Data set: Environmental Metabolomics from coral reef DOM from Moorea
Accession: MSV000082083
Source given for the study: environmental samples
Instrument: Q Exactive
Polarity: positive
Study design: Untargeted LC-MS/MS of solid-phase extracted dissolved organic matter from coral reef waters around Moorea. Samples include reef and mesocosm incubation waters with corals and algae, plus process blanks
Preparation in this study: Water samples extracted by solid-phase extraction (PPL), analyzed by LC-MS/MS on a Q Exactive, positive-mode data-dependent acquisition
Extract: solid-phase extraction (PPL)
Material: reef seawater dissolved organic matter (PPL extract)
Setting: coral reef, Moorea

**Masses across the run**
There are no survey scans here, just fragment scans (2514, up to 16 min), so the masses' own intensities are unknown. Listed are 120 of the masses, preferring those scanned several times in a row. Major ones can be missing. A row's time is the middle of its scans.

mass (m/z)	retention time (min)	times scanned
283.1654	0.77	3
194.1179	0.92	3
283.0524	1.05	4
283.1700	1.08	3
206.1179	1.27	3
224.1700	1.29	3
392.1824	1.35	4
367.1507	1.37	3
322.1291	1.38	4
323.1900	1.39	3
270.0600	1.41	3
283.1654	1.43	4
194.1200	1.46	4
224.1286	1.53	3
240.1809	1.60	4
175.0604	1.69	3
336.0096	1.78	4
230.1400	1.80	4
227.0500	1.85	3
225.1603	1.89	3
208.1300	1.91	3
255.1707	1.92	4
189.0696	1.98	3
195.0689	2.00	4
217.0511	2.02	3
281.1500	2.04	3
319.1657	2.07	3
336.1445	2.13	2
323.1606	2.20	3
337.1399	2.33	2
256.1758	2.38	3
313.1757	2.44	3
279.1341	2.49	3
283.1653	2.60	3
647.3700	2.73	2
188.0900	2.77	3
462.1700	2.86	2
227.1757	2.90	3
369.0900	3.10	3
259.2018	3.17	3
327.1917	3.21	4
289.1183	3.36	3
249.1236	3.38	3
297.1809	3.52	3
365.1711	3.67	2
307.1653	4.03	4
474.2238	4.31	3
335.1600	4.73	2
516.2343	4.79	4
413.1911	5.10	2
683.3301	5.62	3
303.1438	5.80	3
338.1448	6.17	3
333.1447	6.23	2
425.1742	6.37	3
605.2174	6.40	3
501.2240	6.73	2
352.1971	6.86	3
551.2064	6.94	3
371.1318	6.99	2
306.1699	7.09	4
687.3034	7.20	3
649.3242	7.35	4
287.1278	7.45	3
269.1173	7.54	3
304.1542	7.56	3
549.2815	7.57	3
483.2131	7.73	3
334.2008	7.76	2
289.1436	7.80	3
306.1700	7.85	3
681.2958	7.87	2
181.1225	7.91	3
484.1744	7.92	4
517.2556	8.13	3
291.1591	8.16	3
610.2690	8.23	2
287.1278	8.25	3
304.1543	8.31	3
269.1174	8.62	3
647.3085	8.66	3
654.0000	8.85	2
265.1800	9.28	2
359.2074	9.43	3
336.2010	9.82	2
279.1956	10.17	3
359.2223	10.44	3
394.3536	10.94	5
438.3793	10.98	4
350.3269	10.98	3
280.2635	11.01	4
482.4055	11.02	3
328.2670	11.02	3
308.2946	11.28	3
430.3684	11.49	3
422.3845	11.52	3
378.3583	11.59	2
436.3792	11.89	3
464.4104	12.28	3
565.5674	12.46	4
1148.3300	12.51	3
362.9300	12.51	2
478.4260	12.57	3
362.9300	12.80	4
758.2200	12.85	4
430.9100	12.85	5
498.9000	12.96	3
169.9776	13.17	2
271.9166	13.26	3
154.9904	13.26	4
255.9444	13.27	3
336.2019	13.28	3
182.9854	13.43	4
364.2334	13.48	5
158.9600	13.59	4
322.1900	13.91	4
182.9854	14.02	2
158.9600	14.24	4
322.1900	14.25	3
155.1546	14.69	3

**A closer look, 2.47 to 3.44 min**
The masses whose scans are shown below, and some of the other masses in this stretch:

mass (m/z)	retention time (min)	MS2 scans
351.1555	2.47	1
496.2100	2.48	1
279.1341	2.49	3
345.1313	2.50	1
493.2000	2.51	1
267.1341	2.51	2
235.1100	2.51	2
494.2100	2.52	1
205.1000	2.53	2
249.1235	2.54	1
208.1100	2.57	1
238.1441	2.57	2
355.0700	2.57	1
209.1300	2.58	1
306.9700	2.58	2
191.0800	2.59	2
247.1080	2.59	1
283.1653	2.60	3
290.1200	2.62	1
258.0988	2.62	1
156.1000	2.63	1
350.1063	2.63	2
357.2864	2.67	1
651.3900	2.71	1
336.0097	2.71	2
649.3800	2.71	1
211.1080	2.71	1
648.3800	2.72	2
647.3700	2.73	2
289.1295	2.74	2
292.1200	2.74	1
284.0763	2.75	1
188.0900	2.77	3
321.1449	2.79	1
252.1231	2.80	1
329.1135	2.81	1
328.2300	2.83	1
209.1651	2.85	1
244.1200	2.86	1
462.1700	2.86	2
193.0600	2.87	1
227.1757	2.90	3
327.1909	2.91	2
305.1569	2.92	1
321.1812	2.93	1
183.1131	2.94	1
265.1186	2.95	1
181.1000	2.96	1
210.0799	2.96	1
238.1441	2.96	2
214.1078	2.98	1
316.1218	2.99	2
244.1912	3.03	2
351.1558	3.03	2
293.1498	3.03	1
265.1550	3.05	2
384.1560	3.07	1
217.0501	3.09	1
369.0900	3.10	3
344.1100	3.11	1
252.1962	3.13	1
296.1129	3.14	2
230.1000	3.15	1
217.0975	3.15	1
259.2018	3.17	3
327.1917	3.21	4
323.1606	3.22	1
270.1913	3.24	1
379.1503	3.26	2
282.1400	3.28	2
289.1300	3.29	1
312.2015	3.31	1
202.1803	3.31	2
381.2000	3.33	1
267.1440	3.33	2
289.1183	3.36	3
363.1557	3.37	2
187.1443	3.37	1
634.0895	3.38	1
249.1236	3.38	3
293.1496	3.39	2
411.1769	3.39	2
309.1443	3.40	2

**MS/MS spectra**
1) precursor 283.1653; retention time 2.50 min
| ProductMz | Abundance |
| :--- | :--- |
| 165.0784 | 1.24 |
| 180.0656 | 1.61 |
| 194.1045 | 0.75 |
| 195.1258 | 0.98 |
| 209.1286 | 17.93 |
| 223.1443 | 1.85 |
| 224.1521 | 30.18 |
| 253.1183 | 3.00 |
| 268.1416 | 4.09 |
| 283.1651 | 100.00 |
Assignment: Ion formula probably C14H23N2O4+.
Peak formulas, by exact mass:
m/z 180.0656 C9H10NO3+
m/z 209.1286 C11H17N2O2+ loss of C3H6O2
m/z 223.1443 C12H19N2O2+ loss of C2H4O2
m/z 224.1521 C12H20N2O2+•
m/z 253.1183 C12H17N2O4+ loss of C2H6
m/z 268.1416 C13H20N2O4+•
m/z 283.1651 C14H23N2O4+ precursor

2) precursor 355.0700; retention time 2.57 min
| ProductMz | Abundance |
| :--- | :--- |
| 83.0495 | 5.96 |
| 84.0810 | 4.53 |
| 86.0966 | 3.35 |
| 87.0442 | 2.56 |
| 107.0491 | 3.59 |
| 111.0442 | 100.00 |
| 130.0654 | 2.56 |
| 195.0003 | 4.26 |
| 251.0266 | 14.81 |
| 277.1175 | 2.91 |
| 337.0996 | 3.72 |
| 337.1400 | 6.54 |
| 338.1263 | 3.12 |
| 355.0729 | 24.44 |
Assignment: Small ions: 111.0442 C6H7O2+, 83.0495 C5H7O+. No formula scored well. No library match.

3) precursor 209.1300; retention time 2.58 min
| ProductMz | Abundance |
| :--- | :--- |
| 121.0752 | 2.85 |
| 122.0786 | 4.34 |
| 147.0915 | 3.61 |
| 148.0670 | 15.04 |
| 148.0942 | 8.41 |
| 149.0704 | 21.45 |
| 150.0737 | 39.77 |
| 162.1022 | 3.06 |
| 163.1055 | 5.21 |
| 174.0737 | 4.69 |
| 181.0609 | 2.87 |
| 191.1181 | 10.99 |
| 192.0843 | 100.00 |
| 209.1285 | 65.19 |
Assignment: Ion formula probably C11H17N2O2+. Some main peaks are unassigned, so the spectrum may be mixed.

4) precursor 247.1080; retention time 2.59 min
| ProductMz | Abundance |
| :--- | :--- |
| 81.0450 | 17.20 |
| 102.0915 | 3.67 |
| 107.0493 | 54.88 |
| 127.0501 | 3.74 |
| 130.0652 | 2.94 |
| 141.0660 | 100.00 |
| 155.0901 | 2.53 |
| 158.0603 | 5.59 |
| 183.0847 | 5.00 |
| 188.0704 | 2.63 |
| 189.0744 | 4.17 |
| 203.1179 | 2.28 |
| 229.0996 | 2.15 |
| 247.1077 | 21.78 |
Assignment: Ion formula C13H15N2O3+; adduct and structure open. This scan alone may not settle the call.
Peak formulas, by exact mass:
m/z 81.0450 C4H5N2+
m/z 107.0493 C7H7O+
m/z 141.0660 C6H9N2O2+
m/z 158.0603 C10H8NO+ loss of C3H7NO2
m/z 247.1077 C13H15N2O3+ precursor

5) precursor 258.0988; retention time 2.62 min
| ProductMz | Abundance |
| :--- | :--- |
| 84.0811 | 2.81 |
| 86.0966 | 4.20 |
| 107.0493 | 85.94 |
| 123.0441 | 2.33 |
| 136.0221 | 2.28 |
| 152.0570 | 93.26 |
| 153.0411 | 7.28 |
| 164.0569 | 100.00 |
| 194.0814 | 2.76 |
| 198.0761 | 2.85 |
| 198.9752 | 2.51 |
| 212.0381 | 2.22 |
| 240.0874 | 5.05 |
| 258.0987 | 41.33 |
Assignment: Ion C12H12N5O2+, likely [M+H]+ of C12H11N5O2; structure open. Likely class: Imidazopyrimidines.
Chance of each structure for C12H11N5O2 [M+H]+:
2-[(4-hydroxyphenyl)methylamino]-1,7-dihydropurin-6-one, O=c1[nH]c(NCc2ccc(O)cc2)nc2nc[nH]c12 48%
other 52%
Peak formulas, by exact mass:
m/z 107.0493 C7H7O+
m/z 152.0570 C5H6N5O+
m/z 153.0411 C5H5N4O2+
m/z 164.0569 C6H6N5O+ loss of C6H6O
m/z 240.0874 C12H10N5O+ loss of H2O
m/z 258.0987 C12H12N5O2+ precursor

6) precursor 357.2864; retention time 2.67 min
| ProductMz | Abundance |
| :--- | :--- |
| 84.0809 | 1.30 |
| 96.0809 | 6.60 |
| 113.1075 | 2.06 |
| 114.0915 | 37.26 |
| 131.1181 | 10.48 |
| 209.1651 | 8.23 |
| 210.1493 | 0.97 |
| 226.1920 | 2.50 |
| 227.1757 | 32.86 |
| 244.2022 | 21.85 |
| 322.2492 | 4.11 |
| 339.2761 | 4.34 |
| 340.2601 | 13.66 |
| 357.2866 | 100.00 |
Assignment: Ion C18H37N4O3+, likely [M+H]+ of C18H36N4O3; structure open.
Chance of each structure for C18H36N4O3 [M+H]+:
NCCCCCC(=O)NCCCCCC(=O)NCCCCCC(N)=O (in silico) 21%
other 79%
Peak formulas, by exact mass:
m/z 96.0809 C6H10N+
m/z 113.1075 C6H13N2+
m/z 114.0915 C6H12NO+
m/z 131.1181 C6H15N2O+
m/z 209.1651 C12H21N2O+
m/z 226.1920 C12H24N3O+
m/z 227.1757 C12H23N2O2+
m/z 244.2022 C12H26N3O2+
m/z 322.2492 C18H32N3O2+ loss of H2O + NH3
m/z 339.2761 C18H35N4O2+ loss of H2O
m/z 340.2601 C18H34N3O3+ loss of NH3
m/z 357.2866 C18H37N4O3+ precursor

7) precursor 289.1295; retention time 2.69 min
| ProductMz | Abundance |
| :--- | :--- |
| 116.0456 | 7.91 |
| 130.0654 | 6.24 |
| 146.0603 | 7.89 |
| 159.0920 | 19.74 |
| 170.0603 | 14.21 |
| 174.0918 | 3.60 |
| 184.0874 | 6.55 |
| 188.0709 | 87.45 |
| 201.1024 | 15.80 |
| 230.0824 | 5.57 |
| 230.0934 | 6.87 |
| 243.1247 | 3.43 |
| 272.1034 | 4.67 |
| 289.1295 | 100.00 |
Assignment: Ion C14H17N4O3+, likely [M+H]+ of C14H16N4O3; structure open. Likely class: Carboxylic acids and derivatives.
Peak formulas, by exact mass:
m/z 116.0456 C3H6N3O2+
m/z 130.0654 C9H8N+
m/z 146.0603 C9H8NO+
m/z 159.0920 C10H11N2+
m/z 170.0603 C11H8NO+
m/z 174.0918 C11H12NO+
m/z 184.0874 C11H10N3+
m/z 188.0709 C11H10NO2+
m/z 201.1024 C12H13N2O+ loss of C2H4N2O2
m/z 230.0824 C13H12NO3+ loss of CH5N3
m/z 230.0934 C12H12N3O2+ loss of C2H5NO
m/z 272.1034 C14H14N3O3+ loss of NH3
m/z 289.1295 C14H17N4O3+ precursor

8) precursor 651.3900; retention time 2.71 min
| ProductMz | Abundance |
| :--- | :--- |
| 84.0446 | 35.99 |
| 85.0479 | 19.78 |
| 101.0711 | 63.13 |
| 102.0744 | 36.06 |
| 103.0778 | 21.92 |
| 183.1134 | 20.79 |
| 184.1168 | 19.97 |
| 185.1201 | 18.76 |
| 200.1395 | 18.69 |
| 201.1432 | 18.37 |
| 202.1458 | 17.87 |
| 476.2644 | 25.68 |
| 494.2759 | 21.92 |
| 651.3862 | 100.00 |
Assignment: Small ions: 101.0711 C4H9N2O+, 84.0446 C4H6NO+. No formula scored well. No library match.

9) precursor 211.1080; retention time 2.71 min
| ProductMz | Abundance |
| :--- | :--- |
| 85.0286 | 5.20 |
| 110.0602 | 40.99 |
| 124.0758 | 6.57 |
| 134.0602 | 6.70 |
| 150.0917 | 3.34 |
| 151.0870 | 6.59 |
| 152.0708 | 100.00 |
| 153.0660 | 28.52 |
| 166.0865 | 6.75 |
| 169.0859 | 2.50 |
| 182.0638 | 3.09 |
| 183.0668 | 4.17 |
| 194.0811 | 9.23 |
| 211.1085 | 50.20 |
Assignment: Ion formula C10H15N2O3+; adduct and structure open.
Peak formulas, by exact mass:
m/z 85.0286 C4H5O2+
m/z 110.0602 C6H8NO+
m/z 124.0758 C7H10NO+ loss of C3H5NO2
m/z 134.0602 C8H8NO+ loss of C2H7NO2
m/z 151.0870 C8H11N2O+ loss of C2H4O2
m/z 152.0708 C8H10NO2+ loss of C2H5NO
m/z 153.0660 C7H9N2O2+ loss of C3H6O
m/z 166.0865 C9H12NO2+ loss of CH3NO
m/z 194.0811 C10H12NO3+ loss of NH3
m/z 211.1085 C10H15N2O3+ precursor

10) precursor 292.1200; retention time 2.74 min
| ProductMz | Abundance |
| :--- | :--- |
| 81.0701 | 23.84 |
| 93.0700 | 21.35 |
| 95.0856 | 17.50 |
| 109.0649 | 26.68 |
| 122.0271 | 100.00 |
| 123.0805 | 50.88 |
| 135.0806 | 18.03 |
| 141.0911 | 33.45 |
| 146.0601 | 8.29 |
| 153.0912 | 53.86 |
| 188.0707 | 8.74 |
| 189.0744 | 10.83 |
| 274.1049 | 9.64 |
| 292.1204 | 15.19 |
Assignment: Ion formula probably C12H22NO5S+.
Peak formulas, by exact mass:
m/z 81.0701 C6H9+
m/z 93.0700 C7H9+
m/z 95.0856 C7H11+
m/z 109.0649 C7H9O+
m/z 122.0271 C3H8NO2S+
m/z 123.0805 C8H11O+
m/z 135.0806 C9H11O+
m/z 141.0911 C8H13O2+
m/z 146.0601 C9H8NO+
m/z 153.0912 C9H13O2+
m/z 188.0707 C11H10NO2+
m/z 292.1204 C12H22NO5S+ precursor

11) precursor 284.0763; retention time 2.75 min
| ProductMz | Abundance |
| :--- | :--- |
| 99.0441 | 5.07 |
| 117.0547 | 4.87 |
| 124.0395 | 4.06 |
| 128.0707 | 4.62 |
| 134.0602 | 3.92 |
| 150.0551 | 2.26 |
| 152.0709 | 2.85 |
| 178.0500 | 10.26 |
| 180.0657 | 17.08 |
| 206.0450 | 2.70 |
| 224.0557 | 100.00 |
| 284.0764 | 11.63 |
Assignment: Ion C12H14NO7+, likely [M+H]+ of C12H13NO7; structure open.
Peak formulas, by exact mass:
m/z 99.0441 C5H7O2+
m/z 117.0547 C5H9O3+
m/z 124.0395 C6H6NO2+
m/z 128.0707 C6H10NO2+
m/z 178.0500 C9H8NO3+
m/z 180.0657 C9H10NO3+
m/z 224.0557 C10H10NO5+ loss of C2H4O2
m/z 284.0764 C12H14NO7+ precursor

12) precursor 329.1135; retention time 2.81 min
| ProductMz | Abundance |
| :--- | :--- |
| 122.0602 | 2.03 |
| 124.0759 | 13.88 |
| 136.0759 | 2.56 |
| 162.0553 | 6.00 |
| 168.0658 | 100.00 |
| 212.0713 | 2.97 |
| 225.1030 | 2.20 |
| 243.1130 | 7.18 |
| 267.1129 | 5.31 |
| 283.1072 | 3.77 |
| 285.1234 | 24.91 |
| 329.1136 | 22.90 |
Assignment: Ion C17H17N2O5+, likely [M+H]+ of C17H16N2O5; structure open.
Peak formulas, by exact mass:
m/z 124.0759 C7H10NO+
m/z 162.0553 C9H8NO2+
m/z 168.0658 C8H10NO3+
m/z 243.1130 C14H15N2O2+ loss of C3H2O3
m/z 267.1129 C16H15N2O2+ loss of CH2O3
m/z 285.1234 C16H17N2O3+ loss of CO2
m/z 329.1136 C17H17N2O5+ precursor

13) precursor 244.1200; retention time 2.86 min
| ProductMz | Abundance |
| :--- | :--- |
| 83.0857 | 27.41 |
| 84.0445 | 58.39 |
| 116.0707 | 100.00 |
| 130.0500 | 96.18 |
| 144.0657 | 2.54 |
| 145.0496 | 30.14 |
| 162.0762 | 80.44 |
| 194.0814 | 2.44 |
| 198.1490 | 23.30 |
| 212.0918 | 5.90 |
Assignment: Ion C11H18NO5+, likely [M+H]+ of C11H17NO5; structure open. Likely class: Carboxylic acids and derivatives.
Peak formulas, by exact mass:
m/z 83.0857 C6H11+
m/z 84.0445 C4H6NO+
m/z 116.0707 C5H10NO2+
m/z 130.0500 C5H8NO3+
m/z 145.0496 C6H9O4+ loss of C5H9NO
m/z 162.0762 C6H12NO4+ loss of C5H6O
m/z 212.0918 C10H14NO4+ loss of CH4O

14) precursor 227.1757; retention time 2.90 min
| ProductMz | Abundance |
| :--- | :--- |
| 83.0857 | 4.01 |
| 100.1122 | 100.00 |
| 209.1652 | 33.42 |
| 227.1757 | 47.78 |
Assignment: Ion formula C12H23N2O2+; adduct and structure open.
Peak formulas, by exact mass:
m/z 83.0857 C6H11+
m/z 100.1122 C6H14N+
m/z 209.1652 C12H21N2O+ loss of H2O
m/z 227.1757 C12H23N2O2+ precursor

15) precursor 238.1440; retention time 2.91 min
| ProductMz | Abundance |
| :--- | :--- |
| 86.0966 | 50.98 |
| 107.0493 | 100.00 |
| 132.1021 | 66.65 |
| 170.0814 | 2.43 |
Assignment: Ion C13H20NO3+, likely [M+H]+ of C13H19NO3; structure open. Likely class: Carboxylic acids and derivatives.
Peak formulas, by exact mass:
m/z 86.0966 C5H12N+
m/z 107.0493 C7H7O+
m/z 132.1021 C6H14NO2+

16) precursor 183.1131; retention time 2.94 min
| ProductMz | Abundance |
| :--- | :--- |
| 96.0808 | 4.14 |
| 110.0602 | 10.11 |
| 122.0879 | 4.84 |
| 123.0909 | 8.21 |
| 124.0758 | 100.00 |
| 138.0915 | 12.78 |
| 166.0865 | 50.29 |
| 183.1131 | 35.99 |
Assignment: Ion formula C9H15N2O2+; adduct and structure open.
Peak formulas, by exact mass:
m/z 96.0808 C6H10N+ loss of C3H5NO2
m/z 110.0602 C6H8NO+ loss of C3H7NO
m/z 123.0909 C7H11N2+ loss of C2H4O2
m/z 124.0758 C7H10NO+ loss of C2H5NO
m/z 138.0915 C8H12NO+ loss of CH3NO
m/z 166.0865 C9H12NO2+ loss of NH3
m/z 183.1131 C9H15N2O2+ precursor

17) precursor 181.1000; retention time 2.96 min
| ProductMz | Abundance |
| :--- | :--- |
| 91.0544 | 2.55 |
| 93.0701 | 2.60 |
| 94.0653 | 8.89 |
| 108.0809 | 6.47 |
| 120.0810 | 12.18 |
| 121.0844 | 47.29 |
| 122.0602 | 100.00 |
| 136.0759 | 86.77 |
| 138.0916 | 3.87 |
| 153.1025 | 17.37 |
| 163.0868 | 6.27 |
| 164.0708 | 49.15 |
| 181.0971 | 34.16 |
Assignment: Ion formula C9H13N2O2+; adduct and structure open.
Peak formulas, by exact mass:
m/z 94.0653 C6H8N+ loss of C3H5NO2
m/z 108.0809 C7H10N+ loss of C2H3NO2
m/z 120.0810 C8H10N+ loss of CH3NO2
m/z 122.0602 C7H8NO+ loss of C2H5NO
m/z 136.0759 C8H10NO+ loss of CH3NO
m/z 153.1025 C8H13N2O+ loss of CO
m/z 163.0868 C9H11N2O+ loss of H2O
m/z 164.0708 C9H10NO2+ loss of NH3
m/z 181.0971 C9H13N2O2+ precursor

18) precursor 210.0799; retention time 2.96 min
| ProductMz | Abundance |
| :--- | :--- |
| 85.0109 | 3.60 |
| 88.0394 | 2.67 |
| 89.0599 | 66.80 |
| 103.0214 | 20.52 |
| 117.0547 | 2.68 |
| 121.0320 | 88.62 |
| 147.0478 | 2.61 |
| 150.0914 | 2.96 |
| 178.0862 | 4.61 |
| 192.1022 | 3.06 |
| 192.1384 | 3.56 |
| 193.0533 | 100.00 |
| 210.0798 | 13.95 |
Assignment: Ion formula C7H16NO4S+; adduct and structure open.
Peak formulas, by exact mass:
m/z 89.0599 C4H9O2+
m/z 103.0214 C4H7OS+
m/z 121.0320 C4H9O2S+ loss of C3H7NO2
m/z 193.0533 C7H13O4S+ loss of NH3
m/z 210.0798 C7H16NO4S+ precursor

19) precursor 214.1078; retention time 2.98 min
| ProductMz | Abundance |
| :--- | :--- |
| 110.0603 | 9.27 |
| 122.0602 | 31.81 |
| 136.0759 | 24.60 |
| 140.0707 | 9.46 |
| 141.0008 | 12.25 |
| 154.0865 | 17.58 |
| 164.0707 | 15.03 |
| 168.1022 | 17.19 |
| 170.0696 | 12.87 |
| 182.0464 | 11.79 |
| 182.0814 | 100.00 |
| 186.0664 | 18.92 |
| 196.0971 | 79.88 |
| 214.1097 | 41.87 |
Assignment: Ion C10H16NO4+, likely [M+H]+ of C10H15NO4; structure open.
Peak formulas, by exact mass:
m/z 110.0603 C6H8NO+
m/z 122.0602 C7H8NO+ loss of C3H8O3
m/z 136.0759 C8H10NO+ loss of C2H6O3
m/z 140.0707 C7H10NO2+ loss of C3H6O2
m/z 154.0865 C8H12NO2+ loss of C2H4O2
m/z 164.0707 C9H10NO2+
m/z 168.1022 C9H14NO2+ loss of CH2O2
m/z 182.0814 C9H12NO3+ loss of CH4O
m/z 196.0971 C10H14NO3+ loss of H2O
m/z 214.1097 C10H16NO4+ precursor

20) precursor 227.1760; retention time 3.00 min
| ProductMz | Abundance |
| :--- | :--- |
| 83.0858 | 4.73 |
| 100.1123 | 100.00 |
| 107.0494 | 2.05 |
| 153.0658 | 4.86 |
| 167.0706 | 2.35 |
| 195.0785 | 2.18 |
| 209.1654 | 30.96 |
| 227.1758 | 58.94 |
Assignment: Ion formula C12H23N2O2+; adduct and structure open.
Peak formulas, by exact mass:
m/z 83.0858 C6H11+
m/z 100.1123 C6H14N+
m/z 209.1654 C12H21N2O+ loss of H2O
m/z 227.1758 C12H23N2O2+ precursor

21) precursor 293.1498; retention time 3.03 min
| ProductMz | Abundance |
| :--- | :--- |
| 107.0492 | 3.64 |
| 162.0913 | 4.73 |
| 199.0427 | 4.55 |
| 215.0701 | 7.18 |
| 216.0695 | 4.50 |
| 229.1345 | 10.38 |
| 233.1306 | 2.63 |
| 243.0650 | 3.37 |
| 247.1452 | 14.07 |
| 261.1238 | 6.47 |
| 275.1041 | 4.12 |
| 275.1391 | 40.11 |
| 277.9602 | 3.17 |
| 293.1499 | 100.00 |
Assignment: Ion C15H21N2O4+, likely [M+H]+ of C15H20N2O4; structure open.
Peak formulas, by exact mass:
m/z 107.0492 C7H7O+
m/z 162.0913 C10H12NO+
m/z 215.0701 C13H11O3+
m/z 229.1345 C14H17N2O+ loss of CH2O2 + H2O
m/z 247.1452 C14H19N2O2+ loss of CH2O2
m/z 261.1238 C14H17N2O3+ loss of CH4O
m/z 275.1391 C15H19N2O3+ loss of H2O
m/z 293.1499 C15H21N2O4+ precursor

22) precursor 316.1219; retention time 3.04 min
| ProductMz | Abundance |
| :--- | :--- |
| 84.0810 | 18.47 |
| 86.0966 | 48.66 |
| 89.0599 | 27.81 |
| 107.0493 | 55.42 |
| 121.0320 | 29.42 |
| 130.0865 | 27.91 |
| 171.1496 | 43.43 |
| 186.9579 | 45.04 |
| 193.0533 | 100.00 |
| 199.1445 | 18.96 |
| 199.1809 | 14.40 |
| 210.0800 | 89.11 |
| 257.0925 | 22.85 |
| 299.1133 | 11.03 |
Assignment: Ion formula probably C14H22NO5S+.
Peak formulas, by exact mass:
m/z 84.0810 C5H10N+
m/z 86.0966 C5H12N+
m/z 89.0599 C4H9O2+
m/z 107.0493 C7H7O+
m/z 121.0320 C4H9O2S+
m/z 130.0865 C6H12NO2+
m/z 193.0533 C7H13O4S+
m/z 210.0800 C7H16NO4S+

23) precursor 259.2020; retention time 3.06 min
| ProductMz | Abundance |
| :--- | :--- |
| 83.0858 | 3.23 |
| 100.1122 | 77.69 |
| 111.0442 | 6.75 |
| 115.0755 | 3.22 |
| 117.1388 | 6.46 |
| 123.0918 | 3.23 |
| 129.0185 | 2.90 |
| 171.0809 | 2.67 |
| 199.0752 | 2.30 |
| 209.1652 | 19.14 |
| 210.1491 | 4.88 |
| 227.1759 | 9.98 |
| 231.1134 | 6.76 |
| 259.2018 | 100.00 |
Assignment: [M+H]+ of C13H26N2O3; best candidate, uncertain: 7-(6-aminohexylamino)-7-oxoheptanoic acid, NCCCCCCNC(=O)CCCCCC(=O)O.
Chance of each structure for C13H26N2O3 [M+H]+:
7-(6-aminohexylamino)-7-oxoheptanoic acid, NCCCCCCNC(=O)CCCCCC(=O)O 53%
methyl 6-(6-aminohexylamino)-6-oxohexanoate, COC(=O)CCCCC(=O)NCCCCCCN 7%
other 40%
Peak formulas, by exact mass:
m/z 83.0858 C6H11+
m/z 100.1122 C6H14N+
m/z 111.0442 C6H7O2+
m/z 115.0755 C6H11O2+
m/z 117.1388 C6H17N2+
m/z 123.0918 C7H11N2+
m/z 209.1652 C12H21N2O+
m/z 210.1491 C12H20NO2+
m/z 227.1759 C12H23N2O2+ loss of CH4O
m/z 259.2018 C13H27N2O3+ precursor

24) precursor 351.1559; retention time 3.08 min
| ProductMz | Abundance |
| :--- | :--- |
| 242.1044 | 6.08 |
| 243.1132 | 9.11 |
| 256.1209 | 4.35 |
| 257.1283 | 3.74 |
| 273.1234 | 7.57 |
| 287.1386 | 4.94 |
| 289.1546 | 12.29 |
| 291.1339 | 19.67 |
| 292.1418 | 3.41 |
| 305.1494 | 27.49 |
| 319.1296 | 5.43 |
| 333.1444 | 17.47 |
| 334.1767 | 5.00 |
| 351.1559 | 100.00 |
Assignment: Ion formula C17H23N2O6+; adduct and structure open.
Peak formulas, by exact mass:
m/z 242.1044 C14H14N2O2+•
m/z 243.1132 C14H15N2O2+
m/z 256.1209 C15H16N2O2+•
m/z 257.1283 C15H17N2O2+ loss of C2H6O4
m/z 273.1234 C15H17N2O3+ loss of C2H6O3
m/z 287.1386 C16H19N2O3+ loss of CH2O2 + H2O
m/z 289.1546 C16H21N2O3+ loss of CH2O3
m/z 291.1339 C15H19N2O4+ loss of C2H4O2
m/z 292.1418 C15H20N2O4+•
m/z 305.1494 C16H21N2O4+ loss of CH2O2
m/z 319.1296 C16H19N2O5+ loss of CH4O
m/z 333.1444 C17H21N2O5+ loss of H2O
m/z 351.1559 C17H23N2O6+ precursor

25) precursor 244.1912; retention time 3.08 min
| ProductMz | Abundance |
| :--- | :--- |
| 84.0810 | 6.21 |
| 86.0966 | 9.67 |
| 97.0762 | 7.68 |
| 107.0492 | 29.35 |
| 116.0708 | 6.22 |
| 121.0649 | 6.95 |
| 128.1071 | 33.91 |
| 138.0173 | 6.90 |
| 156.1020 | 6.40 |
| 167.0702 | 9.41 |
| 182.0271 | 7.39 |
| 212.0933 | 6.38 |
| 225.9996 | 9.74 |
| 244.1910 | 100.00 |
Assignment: Ion formula probably C13H26NO3+. The call may need more than this one scan.
Peak formulas, by exact mass:
m/z 84.0810 C5H10N+
m/z 86.0966 C5H12N+
m/z 107.0492 C7H7O+
m/z 116.0708 C5H10NO2+
m/z 121.0649 C8H9O+
m/z 128.1071 C7H14NO+
m/z 156.1020 C8H14NO2+ loss of C5H12O
m/z 244.1910 C13H26NO3+ precursor

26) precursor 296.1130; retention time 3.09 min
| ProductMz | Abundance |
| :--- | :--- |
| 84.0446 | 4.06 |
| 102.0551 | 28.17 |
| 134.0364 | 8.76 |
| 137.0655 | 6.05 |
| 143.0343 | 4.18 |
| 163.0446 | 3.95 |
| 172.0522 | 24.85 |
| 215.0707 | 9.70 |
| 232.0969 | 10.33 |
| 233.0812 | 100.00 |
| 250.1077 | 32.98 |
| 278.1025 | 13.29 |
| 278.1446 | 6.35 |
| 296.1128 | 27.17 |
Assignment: Ion C14H18NO6+, likely [M+H]+ of C14H17NO6; structure open.
Peak formulas, by exact mass:
m/z 84.0446 C4H6NO+
m/z 102.0551 C4H8NO2+
m/z 143.0343 C6H7O4+
m/z 172.0522 C11H8O2+•
m/z 215.0707 C13H11O3+
m/z 232.0969 C13H14NO3+ loss of CH2O2 + H2O
m/z 233.0812 C13H13O4+ loss of CH5NO2
m/z 250.1077 C13H16NO4+ loss of CH2O2
m/z 278.1025 C14H16NO5+ loss of H2O
m/z 296.1128 C14H18NO6+ precursor

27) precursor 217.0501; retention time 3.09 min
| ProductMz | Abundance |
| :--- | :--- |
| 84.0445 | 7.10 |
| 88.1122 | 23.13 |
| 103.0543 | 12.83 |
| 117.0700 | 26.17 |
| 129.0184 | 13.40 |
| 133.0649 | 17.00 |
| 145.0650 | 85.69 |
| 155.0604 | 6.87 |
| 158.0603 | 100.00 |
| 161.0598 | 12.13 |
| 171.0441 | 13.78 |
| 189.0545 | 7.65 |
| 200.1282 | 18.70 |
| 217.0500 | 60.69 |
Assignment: Ion formula probably C12H9O4+.
Peak formulas, by exact mass:
m/z 103.0543 C8H7+
m/z 117.0700 C9H9+ loss of C3O4
m/z 129.0184 C5H5O4+ loss of C7H4
m/z 133.0649 C9H9O+ loss of C3O3
m/z 145.0650 C10H9O+ loss of C2O3
m/z 161.0598 C10H9O2+ loss of C2O2
m/z 171.0441 C11H7O2+ loss of CH2O2
m/z 189.0545 C11H9O3+ loss of CO
m/z 217.0500 C12H9O4+ precursor

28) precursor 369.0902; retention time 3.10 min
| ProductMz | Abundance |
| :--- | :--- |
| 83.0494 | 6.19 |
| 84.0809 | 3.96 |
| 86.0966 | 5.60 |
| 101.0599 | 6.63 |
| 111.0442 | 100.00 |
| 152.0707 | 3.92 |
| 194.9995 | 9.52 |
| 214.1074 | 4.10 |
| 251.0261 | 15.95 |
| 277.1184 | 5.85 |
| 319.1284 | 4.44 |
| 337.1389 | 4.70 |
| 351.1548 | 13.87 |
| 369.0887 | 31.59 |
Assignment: Small ions: 111.0442 C6H7O2+, 101.0599 C5H9O2+, 86.0966 C5H12N+, 83.0494 C5H7O+. Formula candidates: C19H17N2O4S+ 0.48; C13H18N2NaO9+ 0.22. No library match.

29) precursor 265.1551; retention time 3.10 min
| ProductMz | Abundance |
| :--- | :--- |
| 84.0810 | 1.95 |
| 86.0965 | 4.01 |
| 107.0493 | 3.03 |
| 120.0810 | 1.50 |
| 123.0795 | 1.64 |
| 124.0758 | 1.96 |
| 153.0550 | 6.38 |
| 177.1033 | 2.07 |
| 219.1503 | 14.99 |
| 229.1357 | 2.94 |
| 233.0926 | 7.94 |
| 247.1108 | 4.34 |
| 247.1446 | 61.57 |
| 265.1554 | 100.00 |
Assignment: Ion formula C14H21N2O3+; adduct and structure open.
Peak formulas, by exact mass:
m/z 86.0965 C5H12N+
m/z 107.0493 C7H7O+
m/z 153.0550 C8H9O3+
m/z 219.1503 C13H19N2O+ loss of CH2O2
m/z 247.1446 C14H19N2O2+ loss of H2O
m/z 265.1554 C14H21N2O3+ precursor

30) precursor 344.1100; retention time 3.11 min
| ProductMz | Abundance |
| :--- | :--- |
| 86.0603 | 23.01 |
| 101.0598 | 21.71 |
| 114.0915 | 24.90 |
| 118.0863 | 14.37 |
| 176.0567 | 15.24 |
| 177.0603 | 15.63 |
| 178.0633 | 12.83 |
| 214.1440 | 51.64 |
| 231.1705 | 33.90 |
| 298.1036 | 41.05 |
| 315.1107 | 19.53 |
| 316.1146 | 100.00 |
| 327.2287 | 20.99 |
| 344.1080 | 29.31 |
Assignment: Ion formula probably C16H19NNaO6+. This ion alone may not settle the call.

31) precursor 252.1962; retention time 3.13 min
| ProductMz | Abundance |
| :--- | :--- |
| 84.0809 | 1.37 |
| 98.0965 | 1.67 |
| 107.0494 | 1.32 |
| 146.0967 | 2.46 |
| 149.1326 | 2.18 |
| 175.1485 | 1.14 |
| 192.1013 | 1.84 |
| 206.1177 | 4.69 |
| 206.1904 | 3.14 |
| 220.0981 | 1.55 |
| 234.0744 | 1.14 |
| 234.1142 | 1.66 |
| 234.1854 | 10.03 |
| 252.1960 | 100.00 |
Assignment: Ion formula C15H26NO2+; adduct and structure open.
Peak formulas, by exact mass:
m/z 84.0809 C5H10N+
m/z 98.0965 C6H12N+
m/z 107.0494 C7H7O+
m/z 149.1326 C11H17+
m/z 175.1485 C13H19+ loss of C2H7NO2
m/z 206.1904 C14H24N+ loss of CH2O2
m/z 234.1854 C15H24NO+ loss of H2O
m/z 252.1960 C15H26NO2+ precursor

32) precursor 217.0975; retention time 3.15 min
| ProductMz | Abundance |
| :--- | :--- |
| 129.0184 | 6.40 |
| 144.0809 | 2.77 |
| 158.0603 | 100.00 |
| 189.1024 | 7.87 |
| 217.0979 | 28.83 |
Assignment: Ion formula C12H13N2O2+; adduct and structure open.
Peak formulas, by exact mass:
m/z 158.0603 C10H8NO+ loss of C2H5NO
m/z 189.1024 C11H13N2O+ loss of CO
m/z 217.0979 C12H13N2O2+ precursor

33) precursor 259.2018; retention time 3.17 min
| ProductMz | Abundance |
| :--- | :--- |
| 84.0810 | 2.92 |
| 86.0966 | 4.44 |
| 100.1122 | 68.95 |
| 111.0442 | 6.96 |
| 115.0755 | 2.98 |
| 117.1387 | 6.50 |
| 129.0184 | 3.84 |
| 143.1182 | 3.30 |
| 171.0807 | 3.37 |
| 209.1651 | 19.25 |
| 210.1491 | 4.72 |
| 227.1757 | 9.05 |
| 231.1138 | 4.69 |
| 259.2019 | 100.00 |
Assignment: [M+H]+ of C13H26N2O3; best candidate, uncertain: 7-(6-aminohexylamino)-7-oxoheptanoic acid, NCCCCCCNC(=O)CCCCCC(=O)O. Likely class: Fatty Acyls.
Chance of each structure for C13H26N2O3 [M+H]+:
7-(6-aminohexylamino)-7-oxoheptanoic acid, NCCCCCCNC(=O)CCCCCC(=O)O 51%
methyl 6-(6-aminohexylamino)-6-oxohexanoate, COC(=O)CCCCC(=O)NCCCCCCN 7%
other 42%
Peak formulas, by exact mass:
m/z 84.0810 C5H10N+
m/z 86.0966 C5H12N+
m/z 100.1122 C6H14N+
m/z 111.0442 C6H7O2+
m/z 115.0755 C6H11O2+
m/z 117.1387 C6H17N2+
m/z 143.1182 C7H15N2O+
m/z 209.1651 C12H21N2O+
m/z 210.1491 C12H20NO2+
m/z 227.1757 C12H23N2O2+ loss of CH4O
m/z 259.2019 C13H27N2O3+ precursor

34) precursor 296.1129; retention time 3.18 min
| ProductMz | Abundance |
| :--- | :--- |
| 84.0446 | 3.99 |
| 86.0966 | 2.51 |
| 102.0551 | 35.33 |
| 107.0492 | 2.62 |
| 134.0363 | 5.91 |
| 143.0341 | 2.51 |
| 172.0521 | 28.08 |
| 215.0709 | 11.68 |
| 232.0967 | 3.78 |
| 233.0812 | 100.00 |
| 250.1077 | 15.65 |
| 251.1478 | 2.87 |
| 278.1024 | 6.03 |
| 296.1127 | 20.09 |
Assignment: Ion C14H18NO6+, likely [M+H]+ of C14H17NO6; structure open.
Peak formulas, by exact mass:
m/z 102.0551 C4H8NO2+
m/z 172.0521 C11H8O2+•
m/z 215.0709 C13H11O3+
m/z 233.0812 C13H13O4+ loss of CH5NO2
m/z 250.1077 C13H16NO4+ loss of CH2O2
m/z 278.1024 C14H16NO5+ loss of H2O
m/z 296.1127 C14H18NO6+ precursor

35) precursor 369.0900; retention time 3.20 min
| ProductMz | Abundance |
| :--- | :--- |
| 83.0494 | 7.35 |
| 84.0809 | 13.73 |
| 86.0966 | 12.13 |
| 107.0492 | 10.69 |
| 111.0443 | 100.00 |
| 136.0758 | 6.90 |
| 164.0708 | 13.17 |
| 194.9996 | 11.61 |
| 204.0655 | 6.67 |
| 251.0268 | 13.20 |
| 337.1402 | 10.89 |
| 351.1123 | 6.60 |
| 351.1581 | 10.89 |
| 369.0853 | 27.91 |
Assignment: Small ions: 136.0758 C8H10NO+, 111.0443 C6H7O2+, 107.0492 C7H7O+, 86.0966 C5H12N+, 84.0809 C5H10N+, 83.0494 C5H7O+. Formula candidates: C13H18N2NaO9+ 0.10. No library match.

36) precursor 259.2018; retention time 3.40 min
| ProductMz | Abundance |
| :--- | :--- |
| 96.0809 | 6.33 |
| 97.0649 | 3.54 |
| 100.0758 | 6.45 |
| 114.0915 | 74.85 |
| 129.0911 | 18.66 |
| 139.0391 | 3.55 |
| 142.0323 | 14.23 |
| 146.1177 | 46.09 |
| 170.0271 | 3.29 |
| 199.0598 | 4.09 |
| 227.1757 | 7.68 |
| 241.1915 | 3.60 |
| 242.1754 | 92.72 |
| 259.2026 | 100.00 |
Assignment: Ion C13H27N2O3+, likely [M+H]+ of C13H26N2O3; structure open.
Chance of each structure for C13H26N2O3 [M+H]+:
methyl 6-(6-aminohexanoylamino)hexanoate, COC(=O)CCCCCNC(=O)CCCCCN (in silico) 12%
other 88%
Peak formulas, by exact mass:
m/z 96.0809 C6H10N+
m/z 100.0758 C5H10NO+
m/z 114.0915 C6H12NO+
m/z 129.0911 C7H13O2+
m/z 146.1177 C7H16NO2+
m/z 227.1757 C12H23N2O2+ loss of CH4O
m/z 242.1754 C13H24NO3+ loss of NH3
m/z 259.2026 C13H27N2O3+ precursor

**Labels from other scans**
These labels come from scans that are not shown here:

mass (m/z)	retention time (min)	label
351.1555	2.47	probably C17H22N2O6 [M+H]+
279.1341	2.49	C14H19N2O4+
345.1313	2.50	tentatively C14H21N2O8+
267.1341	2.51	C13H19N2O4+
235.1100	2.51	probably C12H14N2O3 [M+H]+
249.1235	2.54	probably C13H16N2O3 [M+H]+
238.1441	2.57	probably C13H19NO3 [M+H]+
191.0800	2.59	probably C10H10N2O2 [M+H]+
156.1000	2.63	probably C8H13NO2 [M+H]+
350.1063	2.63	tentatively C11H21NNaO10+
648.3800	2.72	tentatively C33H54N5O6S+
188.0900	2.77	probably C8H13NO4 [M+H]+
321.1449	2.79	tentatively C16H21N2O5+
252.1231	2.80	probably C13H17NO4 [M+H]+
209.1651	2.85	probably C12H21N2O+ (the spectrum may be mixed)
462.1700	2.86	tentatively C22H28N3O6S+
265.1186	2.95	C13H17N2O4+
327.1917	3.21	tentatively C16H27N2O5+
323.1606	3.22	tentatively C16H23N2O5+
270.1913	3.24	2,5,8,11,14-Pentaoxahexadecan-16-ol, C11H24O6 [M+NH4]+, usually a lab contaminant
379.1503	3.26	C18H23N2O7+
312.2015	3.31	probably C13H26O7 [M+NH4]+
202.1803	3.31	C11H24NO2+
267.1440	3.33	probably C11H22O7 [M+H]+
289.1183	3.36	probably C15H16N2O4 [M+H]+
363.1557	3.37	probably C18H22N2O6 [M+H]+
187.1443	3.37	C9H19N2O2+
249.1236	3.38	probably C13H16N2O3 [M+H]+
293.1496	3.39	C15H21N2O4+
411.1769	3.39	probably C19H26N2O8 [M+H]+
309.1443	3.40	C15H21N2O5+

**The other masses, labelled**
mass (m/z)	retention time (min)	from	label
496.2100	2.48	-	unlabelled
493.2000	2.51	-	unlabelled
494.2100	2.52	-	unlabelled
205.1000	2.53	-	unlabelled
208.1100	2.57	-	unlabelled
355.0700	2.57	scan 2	unlabelled
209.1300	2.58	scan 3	tentatively C11H17N2O2+ (the spectrum may be mixed)
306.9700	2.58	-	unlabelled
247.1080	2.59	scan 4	probably C13H15N2O3+
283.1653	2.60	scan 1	tentatively C14H23N2O4+
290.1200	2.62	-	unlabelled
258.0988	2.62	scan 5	probably C12H11N5O2 [M+H]+
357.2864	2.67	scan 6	probably C18H36N4O3 [M+H]+
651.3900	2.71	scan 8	unlabelled
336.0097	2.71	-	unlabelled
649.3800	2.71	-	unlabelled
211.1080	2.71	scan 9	C10H15N2O3+
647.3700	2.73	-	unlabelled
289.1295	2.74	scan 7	probably C14H16N4O3 [M+H]+
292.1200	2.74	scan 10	tentatively C12H22NO5S+
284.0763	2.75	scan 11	probably C12H13NO7 [M+H]+
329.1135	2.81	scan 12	probably C17H16N2O5 [M+H]+
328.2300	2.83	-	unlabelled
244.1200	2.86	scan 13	probably C11H17NO5 [M+H]+
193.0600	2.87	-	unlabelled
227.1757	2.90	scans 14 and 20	C12H23N2O2+
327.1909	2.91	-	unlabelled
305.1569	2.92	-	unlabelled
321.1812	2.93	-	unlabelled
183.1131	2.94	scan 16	C9H15N2O2+
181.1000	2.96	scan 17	C9H13N2O2+
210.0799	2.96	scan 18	C7H16NO4S+
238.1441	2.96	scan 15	probably C13H19NO3 [M+H]+
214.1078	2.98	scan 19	probably C10H15NO4 [M+H]+
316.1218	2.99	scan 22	tentatively C14H22NO5S+
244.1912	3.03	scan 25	tentatively C13H26NO3+
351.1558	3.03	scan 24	C17H23N2O6+
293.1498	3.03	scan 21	probably C15H20N2O4 [M+H]+
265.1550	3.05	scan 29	C14H21N2O3+
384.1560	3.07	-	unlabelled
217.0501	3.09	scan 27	tentatively C12H9O4+
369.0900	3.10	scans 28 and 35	unlabelled
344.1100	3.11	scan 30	tentatively C16H19NNaO6+
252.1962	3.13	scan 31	C15H26NO2+
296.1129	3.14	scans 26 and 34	probably C14H17NO6 [M+H]+
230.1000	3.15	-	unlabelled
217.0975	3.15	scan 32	C12H13N2O2+
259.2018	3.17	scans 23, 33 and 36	tentatively 7-(6-aminohexylamino)-7-oxoheptanoic acid, C13H26N2O3 [M+H]+, usually a lab contaminant
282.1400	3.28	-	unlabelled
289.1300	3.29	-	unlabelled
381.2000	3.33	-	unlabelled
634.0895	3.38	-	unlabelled